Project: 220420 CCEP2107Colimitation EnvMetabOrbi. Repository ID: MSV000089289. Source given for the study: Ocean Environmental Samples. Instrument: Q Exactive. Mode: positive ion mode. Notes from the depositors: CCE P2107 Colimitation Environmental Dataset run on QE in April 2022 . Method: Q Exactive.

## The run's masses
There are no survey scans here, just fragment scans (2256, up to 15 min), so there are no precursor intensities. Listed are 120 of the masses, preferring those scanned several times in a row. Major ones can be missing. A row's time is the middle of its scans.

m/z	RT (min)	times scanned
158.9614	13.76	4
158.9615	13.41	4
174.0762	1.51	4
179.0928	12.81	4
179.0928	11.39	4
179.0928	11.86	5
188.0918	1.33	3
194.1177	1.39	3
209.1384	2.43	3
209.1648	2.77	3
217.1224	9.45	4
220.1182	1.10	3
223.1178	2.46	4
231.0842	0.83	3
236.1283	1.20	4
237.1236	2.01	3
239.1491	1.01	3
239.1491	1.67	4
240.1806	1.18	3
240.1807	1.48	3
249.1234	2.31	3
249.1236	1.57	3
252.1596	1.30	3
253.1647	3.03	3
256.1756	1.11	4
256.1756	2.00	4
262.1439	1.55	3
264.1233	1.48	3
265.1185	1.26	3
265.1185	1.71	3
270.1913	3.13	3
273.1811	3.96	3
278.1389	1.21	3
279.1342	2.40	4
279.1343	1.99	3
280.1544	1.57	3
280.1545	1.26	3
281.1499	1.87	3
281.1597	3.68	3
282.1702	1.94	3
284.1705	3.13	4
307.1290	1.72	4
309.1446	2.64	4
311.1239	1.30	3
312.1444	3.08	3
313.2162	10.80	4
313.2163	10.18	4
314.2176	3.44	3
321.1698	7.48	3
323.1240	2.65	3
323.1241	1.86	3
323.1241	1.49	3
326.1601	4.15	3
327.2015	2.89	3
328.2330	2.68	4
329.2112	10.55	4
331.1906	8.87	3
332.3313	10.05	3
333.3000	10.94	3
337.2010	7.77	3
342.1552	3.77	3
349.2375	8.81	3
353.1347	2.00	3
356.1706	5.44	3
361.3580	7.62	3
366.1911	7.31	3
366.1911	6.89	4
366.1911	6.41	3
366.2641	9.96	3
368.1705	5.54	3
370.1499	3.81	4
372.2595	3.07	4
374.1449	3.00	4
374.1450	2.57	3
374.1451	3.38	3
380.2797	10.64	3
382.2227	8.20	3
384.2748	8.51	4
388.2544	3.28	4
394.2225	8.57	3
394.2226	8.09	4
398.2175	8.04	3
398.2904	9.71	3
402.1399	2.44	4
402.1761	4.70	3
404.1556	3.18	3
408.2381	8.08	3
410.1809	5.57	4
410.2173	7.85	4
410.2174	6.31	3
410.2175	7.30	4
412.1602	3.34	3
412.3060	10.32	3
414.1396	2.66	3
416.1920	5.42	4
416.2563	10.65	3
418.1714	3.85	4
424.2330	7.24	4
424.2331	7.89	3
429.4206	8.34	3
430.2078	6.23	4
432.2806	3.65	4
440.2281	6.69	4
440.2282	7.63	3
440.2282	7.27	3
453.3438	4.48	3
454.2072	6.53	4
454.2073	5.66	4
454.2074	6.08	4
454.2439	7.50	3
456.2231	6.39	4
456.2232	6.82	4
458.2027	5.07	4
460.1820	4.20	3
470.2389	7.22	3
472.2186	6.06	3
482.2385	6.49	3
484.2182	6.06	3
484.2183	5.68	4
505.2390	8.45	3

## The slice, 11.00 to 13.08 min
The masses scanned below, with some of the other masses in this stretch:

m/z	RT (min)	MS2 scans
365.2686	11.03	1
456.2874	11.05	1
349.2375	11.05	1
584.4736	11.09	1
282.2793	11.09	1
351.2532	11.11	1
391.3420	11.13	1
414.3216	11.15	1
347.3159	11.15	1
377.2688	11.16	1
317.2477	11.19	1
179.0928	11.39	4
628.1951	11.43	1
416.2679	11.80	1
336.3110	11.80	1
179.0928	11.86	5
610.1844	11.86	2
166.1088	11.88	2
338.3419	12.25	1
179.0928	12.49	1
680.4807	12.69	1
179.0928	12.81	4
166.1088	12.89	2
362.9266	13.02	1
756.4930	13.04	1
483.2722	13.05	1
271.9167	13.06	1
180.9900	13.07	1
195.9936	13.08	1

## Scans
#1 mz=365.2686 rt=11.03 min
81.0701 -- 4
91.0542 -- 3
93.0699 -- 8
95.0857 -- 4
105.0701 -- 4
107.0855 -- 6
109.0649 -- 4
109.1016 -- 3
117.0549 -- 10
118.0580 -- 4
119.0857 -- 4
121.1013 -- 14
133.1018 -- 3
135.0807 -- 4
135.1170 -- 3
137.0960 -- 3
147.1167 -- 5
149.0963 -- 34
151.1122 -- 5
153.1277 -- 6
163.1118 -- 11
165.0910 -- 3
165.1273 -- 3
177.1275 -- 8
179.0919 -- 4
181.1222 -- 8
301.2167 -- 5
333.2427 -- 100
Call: Ion formula C22H37O4+; adduct and structure open.
Peak assignments: m/z 333.2427 C21H33O3+; m/z 301.2167 C20H29O2+; m/z 181.1222 C11H17O2+; m/z 177.1275 C12H17O+; m/z 163.1118 C11H15O+; m/z 153.1277 C10H17O+; m/z 151.1122 C10H15O+; m/z 149.0963 C10H13O+; m/z 147.1167 C11H15+; m/z 121.1013 C9H13+; m/z 117.0549 C5H9O3+; m/z 107.0855 C8H11+; m/z 93.0699 C7H9+; m/z 81.0701 C6H9+

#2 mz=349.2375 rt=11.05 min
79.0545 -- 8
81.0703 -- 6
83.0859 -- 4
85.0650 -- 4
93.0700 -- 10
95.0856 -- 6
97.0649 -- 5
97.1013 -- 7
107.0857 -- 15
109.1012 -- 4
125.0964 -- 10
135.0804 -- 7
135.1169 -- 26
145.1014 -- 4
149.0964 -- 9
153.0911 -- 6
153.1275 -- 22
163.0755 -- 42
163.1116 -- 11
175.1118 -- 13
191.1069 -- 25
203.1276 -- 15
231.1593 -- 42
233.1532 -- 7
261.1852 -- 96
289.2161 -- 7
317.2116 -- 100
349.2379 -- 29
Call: Ion C21H33O4+, likely [M+H]+ of C21H32O4; structure open.
Peak assignments: m/z 349.2379 C21H33O4+ precursor; m/z 317.2116 C20H29O3+; m/z 289.2161 C19H29O2+; m/z 261.1852 C17H25O2+; m/z 233.1532 C15H21O2+; m/z 231.1593 C12H23O4+; m/z 203.1276 C10H19O4+; m/z 191.1069 C12H15O2+; m/z 175.1118 C12H15O+; m/z 163.1116 C11H15O+; m/z 163.0755 C10H11O2+; m/z 153.1275 C10H17O+; m/z 153.0911 C9H13O2+; m/z 149.0964 C10H13O+; m/z 135.1169 C10H15+; m/z 135.0804 C9H11O+; m/z 125.0964 C8H13O+; m/z 109.1012 C8H13+; m/z 107.0857 C8H11+; m/z 97.1013 C7H13+; m/z 97.0649 C6H9O+; m/z 95.0856 C7H11+; m/z 93.0700 C7H9+; m/z 81.0703 C6H9+; m/z 79.0545 C6H7+

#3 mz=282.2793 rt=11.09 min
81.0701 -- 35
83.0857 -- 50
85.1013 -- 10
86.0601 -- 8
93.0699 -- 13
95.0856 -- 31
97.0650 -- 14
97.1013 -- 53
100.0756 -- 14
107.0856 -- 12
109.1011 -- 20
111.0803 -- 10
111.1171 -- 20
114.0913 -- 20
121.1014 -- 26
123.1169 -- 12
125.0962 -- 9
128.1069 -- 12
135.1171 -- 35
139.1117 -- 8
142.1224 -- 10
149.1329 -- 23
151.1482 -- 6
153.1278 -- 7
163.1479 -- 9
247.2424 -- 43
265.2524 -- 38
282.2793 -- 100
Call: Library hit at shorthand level: FA 18:1 amide | C18H35NO | [M+H]+.
Peak assignments: m/z 282.2793 C18H36NO+ precursor; m/z 265.2524 C18H33O+; m/z 247.2424 C18H31+; m/z 153.1278 C10H17O+; m/z 151.1482 C11H19+; m/z 149.1329 C11H17+; m/z 142.1224 C8H16NO+; m/z 139.1117 C9H15O+; m/z 135.1171 C10H15+; m/z 128.1069 C7H14NO+; m/z 125.0962 C8H13O+; m/z 123.1169 C9H15+; m/z 121.1014 C9H13+; m/z 114.0913 C6H12NO+; m/z 111.1171 C8H15+; m/z 111.0803 C7H11O+; m/z 109.1011 C8H13+; m/z 107.0856 C8H11+; m/z 100.0756 C5H10NO+; m/z 97.1013 C7H13+; m/z 97.0650 C6H9O+; m/z 95.0856 C7H11+; m/z 93.0699 C7H9+; m/z 86.0601 C4H8NO+; m/z 85.1013 C6H13+; m/z 83.0857 C6H11+; m/z 81.0701 C6H9+

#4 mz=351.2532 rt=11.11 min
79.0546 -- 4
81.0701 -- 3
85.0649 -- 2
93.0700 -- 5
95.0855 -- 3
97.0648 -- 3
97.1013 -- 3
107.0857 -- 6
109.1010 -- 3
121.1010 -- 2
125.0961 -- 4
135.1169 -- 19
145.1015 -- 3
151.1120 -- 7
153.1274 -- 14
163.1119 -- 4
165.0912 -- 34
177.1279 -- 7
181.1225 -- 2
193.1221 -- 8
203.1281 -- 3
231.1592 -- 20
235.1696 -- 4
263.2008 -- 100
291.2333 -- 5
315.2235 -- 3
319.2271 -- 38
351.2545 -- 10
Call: Ion C21H35O4+, likely [M+H]+ of C21H34O4; structure open.
Peak assignments: m/z 351.2545 C21H35O4+ precursor; m/z 319.2271 C20H31O3+; m/z 263.2008 C17H27O2+; m/z 235.1696 C15H23O2+; m/z 231.1592 C12H23O4+; m/z 193.1221 C12H17O2+; m/z 177.1279 C12H17O+; m/z 165.0912 C10H13O2+; m/z 163.1119 C11H15O+; m/z 153.1274 C10H17O+; m/z 151.1120 C10H15O+; m/z 135.1169 C10H15+; m/z 125.0961 C8H13O+; m/z 107.0857 C8H11+; m/z 93.0700 C7H9+; m/z 79.0546 C6H7+

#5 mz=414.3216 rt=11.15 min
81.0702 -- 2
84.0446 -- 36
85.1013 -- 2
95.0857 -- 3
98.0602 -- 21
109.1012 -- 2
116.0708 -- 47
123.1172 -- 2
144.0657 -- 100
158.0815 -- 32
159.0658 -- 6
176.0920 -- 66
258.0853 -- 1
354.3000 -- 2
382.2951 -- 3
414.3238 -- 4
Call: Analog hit: aminoadipic acid-C16:0 | CCCCCCCCCCCCCCCC(=O)NC(CCCC(=O)O)C(=O)O | [M+H]+ | delta +14.0157 | +CH2. So [M+H]+ of C23H43NO5. Most simply one more CH2 (methylated form or homolog), position undetermined. The link is tentative.
Peak assignments: m/z 414.3238 C23H44NO5+ precursor; m/z 176.0920 C7H14NO4+; m/z 158.0815 C7H12NO3+; m/z 144.0657 C6H10NO3+; m/z 123.1172 C9H15+; m/z 116.0708 C5H10NO2+; m/z 109.1012 C8H13+; m/z 98.0602 C5H8NO+; m/z 95.0857 C7H11+; m/z 85.1013 C6H13+; m/z 81.0702 C6H9+

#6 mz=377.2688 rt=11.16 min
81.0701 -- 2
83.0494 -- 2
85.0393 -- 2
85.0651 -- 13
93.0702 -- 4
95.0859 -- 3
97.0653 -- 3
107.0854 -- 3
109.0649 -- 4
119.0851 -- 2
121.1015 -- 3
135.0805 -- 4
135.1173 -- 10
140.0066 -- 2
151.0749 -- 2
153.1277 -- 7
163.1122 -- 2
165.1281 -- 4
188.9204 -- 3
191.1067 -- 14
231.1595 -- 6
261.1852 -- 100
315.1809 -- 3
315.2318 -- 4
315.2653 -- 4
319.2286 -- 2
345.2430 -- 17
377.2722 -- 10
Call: Ion C23H37O4+, likely [M+H]+ of C23H36O4; structure open.
Peak assignments: m/z 377.2722 C23H37O4+ precursor; m/z 345.2430 C22H33O3+; m/z 315.2318 C21H31O2+; m/z 261.1852 C17H25O2+; m/z 231.1595 C12H23O4+; m/z 191.1067 C12H15O2+; m/z 165.1281 C11H17O+; m/z 153.1277 C10H17O+; m/z 135.1173 C10H15+; m/z 135.0805 C9H11O+; m/z 93.0702 C7H9+; m/z 85.0651 C5H9O+

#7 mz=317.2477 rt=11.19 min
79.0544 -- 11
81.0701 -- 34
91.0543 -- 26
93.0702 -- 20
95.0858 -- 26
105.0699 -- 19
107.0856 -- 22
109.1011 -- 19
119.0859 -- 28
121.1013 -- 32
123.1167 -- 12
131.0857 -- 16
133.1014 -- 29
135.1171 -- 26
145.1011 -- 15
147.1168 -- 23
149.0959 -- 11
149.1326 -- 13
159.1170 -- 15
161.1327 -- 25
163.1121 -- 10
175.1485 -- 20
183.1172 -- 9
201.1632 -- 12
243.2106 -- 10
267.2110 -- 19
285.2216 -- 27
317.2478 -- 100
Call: Ion formula C21H33O2+; adduct and structure open.
Peak assignments: m/z 285.2216 C20H29O+; m/z 267.2110 C20H27+; m/z 243.2106 C18H27+; m/z 201.1632 C15H21+; m/z 175.1485 C13H19+; m/z 163.1121 C11H15O+; m/z 161.1327 C12H17+; m/z 159.1170 C12H15+; m/z 149.1326 C11H17+; m/z 149.0959 C10H13O+; m/z 147.1168 C11H15+; m/z 145.1011 C11H13+; m/z 135.1171 C10H15+; m/z 133.1014 C10H13+; m/z 131.0857 C10H11+; m/z 123.1167 C9H15+; m/z 121.1013 C9H13+; m/z 119.0859 C9H11+; m/z 109.1011 C8H13+; m/z 107.0856 C8H11+; m/z 105.0699 C8H9+; m/z 95.0858 C7H11+; m/z 93.0702 C7H9+; m/z 91.0543 C7H7+; m/z 81.0701 C6H9+; m/z 79.0544 C6H7+

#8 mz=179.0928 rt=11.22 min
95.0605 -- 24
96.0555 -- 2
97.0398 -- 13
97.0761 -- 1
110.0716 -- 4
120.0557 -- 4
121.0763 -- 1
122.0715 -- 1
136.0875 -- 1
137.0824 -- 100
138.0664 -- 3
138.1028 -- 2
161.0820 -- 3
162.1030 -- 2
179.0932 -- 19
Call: Ion formula C8H11N4O+; adduct and structure open.
Peak assignments: m/z 179.0932 C8H11N4O+ precursor; m/z 137.0824 C6H9N4+; m/z 97.0398 C4H5N2O+; m/z 95.0605 C5H7N2+

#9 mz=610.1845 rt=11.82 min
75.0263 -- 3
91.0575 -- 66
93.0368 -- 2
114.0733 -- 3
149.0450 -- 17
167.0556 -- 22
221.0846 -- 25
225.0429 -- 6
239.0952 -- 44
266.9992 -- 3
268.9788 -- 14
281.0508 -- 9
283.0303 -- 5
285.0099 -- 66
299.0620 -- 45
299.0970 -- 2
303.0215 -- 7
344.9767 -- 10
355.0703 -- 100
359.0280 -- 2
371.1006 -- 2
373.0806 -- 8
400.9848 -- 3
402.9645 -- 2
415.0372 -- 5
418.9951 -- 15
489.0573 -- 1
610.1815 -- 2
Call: Likely siloxane background ion.

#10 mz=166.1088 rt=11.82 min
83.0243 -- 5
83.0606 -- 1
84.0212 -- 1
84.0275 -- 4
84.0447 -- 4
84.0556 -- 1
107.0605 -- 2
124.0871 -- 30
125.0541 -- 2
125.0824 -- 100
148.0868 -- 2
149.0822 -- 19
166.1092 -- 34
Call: Ion formula C7H12N5+; adduct and structure open.
Peak assignments: m/z 166.1092 C7H12N5+ precursor; m/z 149.0822 C7H9N4+; m/z 125.0824 C5H9N4+; m/z 124.0871 C6H10N3+

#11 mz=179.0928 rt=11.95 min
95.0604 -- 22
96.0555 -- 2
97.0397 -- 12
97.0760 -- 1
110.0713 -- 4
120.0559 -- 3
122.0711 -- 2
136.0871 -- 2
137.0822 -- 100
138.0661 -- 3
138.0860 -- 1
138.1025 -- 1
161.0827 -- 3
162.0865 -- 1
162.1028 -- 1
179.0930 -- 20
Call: Ion formula C8H11N4O+; adduct and structure open.
Peak assignments: m/z 179.0930 C8H11N4O+ precursor; m/z 137.0822 C6H9N4+; m/z 97.0397 C4H5N2O+; m/z 95.0604 C5H7N2+

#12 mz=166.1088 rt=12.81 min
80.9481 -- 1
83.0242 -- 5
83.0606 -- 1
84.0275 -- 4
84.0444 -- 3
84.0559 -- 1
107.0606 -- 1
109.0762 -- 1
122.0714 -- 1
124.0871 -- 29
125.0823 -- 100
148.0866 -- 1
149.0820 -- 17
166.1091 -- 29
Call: Ion formula C7H12N5+; adduct and structure open.
Peak assignments: m/z 166.1091 C7H12N5+ precursor; m/z 149.0820 C7H9N4+; m/z 125.0823 C5H9N4+; m/z 124.0871 C6H10N3+

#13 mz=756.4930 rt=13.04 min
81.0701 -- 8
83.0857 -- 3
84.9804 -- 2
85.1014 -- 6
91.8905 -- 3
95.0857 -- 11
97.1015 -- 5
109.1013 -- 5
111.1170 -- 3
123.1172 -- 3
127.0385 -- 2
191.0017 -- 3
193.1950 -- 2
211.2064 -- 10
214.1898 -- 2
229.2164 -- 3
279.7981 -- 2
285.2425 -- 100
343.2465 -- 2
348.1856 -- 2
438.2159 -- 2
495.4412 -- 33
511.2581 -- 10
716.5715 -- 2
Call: The fragments point to sulfoquinovosyldiacylglycerol: SQDG 14:0_14:0, C37H70O12S, [M+NH4]+.
Peak assignments: m/z 511.2581 C23H43O10S+; m/z 495.4412 C31H59O4+; m/z 285.2425 C17H33O3+; m/z 211.2064 C14H27O+; m/z 109.1013 C8H13+; m/z 97.1015 C7H13+; m/z 95.0857 C7H11+; m/z 85.1014 C6H13+; m/z 81.0701 C6H9+

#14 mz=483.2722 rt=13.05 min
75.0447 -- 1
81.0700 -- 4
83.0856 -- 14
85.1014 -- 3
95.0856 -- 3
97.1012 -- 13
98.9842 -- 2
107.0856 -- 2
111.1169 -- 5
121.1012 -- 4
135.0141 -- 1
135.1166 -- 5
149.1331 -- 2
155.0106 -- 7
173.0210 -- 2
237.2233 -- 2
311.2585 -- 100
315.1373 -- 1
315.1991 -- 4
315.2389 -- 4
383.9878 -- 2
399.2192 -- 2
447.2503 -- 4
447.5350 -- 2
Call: Ion C22H44O9P+, likely [M+H]+ of C22H43O9P; structure open. Class: Glycerophospholipids.
Peak assignments: m/z 311.2585 C19H35O3+; m/z 155.0106 C3H8O5P+; m/z 135.1166 C10H15+; m/z 111.1169 C8H15+; m/z 97.1012 C7H13+; m/z 83.0856 C6H11+

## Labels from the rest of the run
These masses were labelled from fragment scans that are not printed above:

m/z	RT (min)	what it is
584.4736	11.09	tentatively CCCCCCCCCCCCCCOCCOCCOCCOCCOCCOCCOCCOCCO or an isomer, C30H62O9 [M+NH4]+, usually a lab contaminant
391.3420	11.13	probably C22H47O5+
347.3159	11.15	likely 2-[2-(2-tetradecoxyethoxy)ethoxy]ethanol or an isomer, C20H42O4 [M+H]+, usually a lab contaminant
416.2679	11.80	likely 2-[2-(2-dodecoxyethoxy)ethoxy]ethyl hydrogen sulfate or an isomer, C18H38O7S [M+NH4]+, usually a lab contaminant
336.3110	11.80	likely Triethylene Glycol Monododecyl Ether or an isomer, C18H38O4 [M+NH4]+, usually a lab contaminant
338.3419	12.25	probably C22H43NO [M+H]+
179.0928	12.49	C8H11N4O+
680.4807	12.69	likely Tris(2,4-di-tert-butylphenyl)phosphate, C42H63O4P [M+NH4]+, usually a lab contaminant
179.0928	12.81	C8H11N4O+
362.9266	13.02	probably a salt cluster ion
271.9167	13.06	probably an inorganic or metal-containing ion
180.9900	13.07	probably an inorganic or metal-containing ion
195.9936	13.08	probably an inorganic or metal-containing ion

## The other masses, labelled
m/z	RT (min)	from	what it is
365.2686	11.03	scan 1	C22H37O4+
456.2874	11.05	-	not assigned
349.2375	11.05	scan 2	probably C21H32O4 [M+H]+
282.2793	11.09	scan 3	putatively FA 18:1 amide, C18H35NO [M+H]+, usually a lab contaminant
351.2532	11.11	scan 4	probably C21H34O4 [M+H]+
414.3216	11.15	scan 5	probably C23H43NO5 [M+H]+, in a PEG-type series, so probably a contaminant
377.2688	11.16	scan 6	probably C23H36O4 [M+H]+
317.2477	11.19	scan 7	C21H33O2+
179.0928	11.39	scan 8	C8H11N4O+
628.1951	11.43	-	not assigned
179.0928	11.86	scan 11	C8H11N4O+
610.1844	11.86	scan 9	probably a siloxane background ion
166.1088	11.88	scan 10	C7H12N5+
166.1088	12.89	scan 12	C7H12N5+
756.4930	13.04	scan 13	SQDG 14:0_14:0, C37H70O12S [M+NH4]+
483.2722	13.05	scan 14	probably C22H43O9P [M+H]+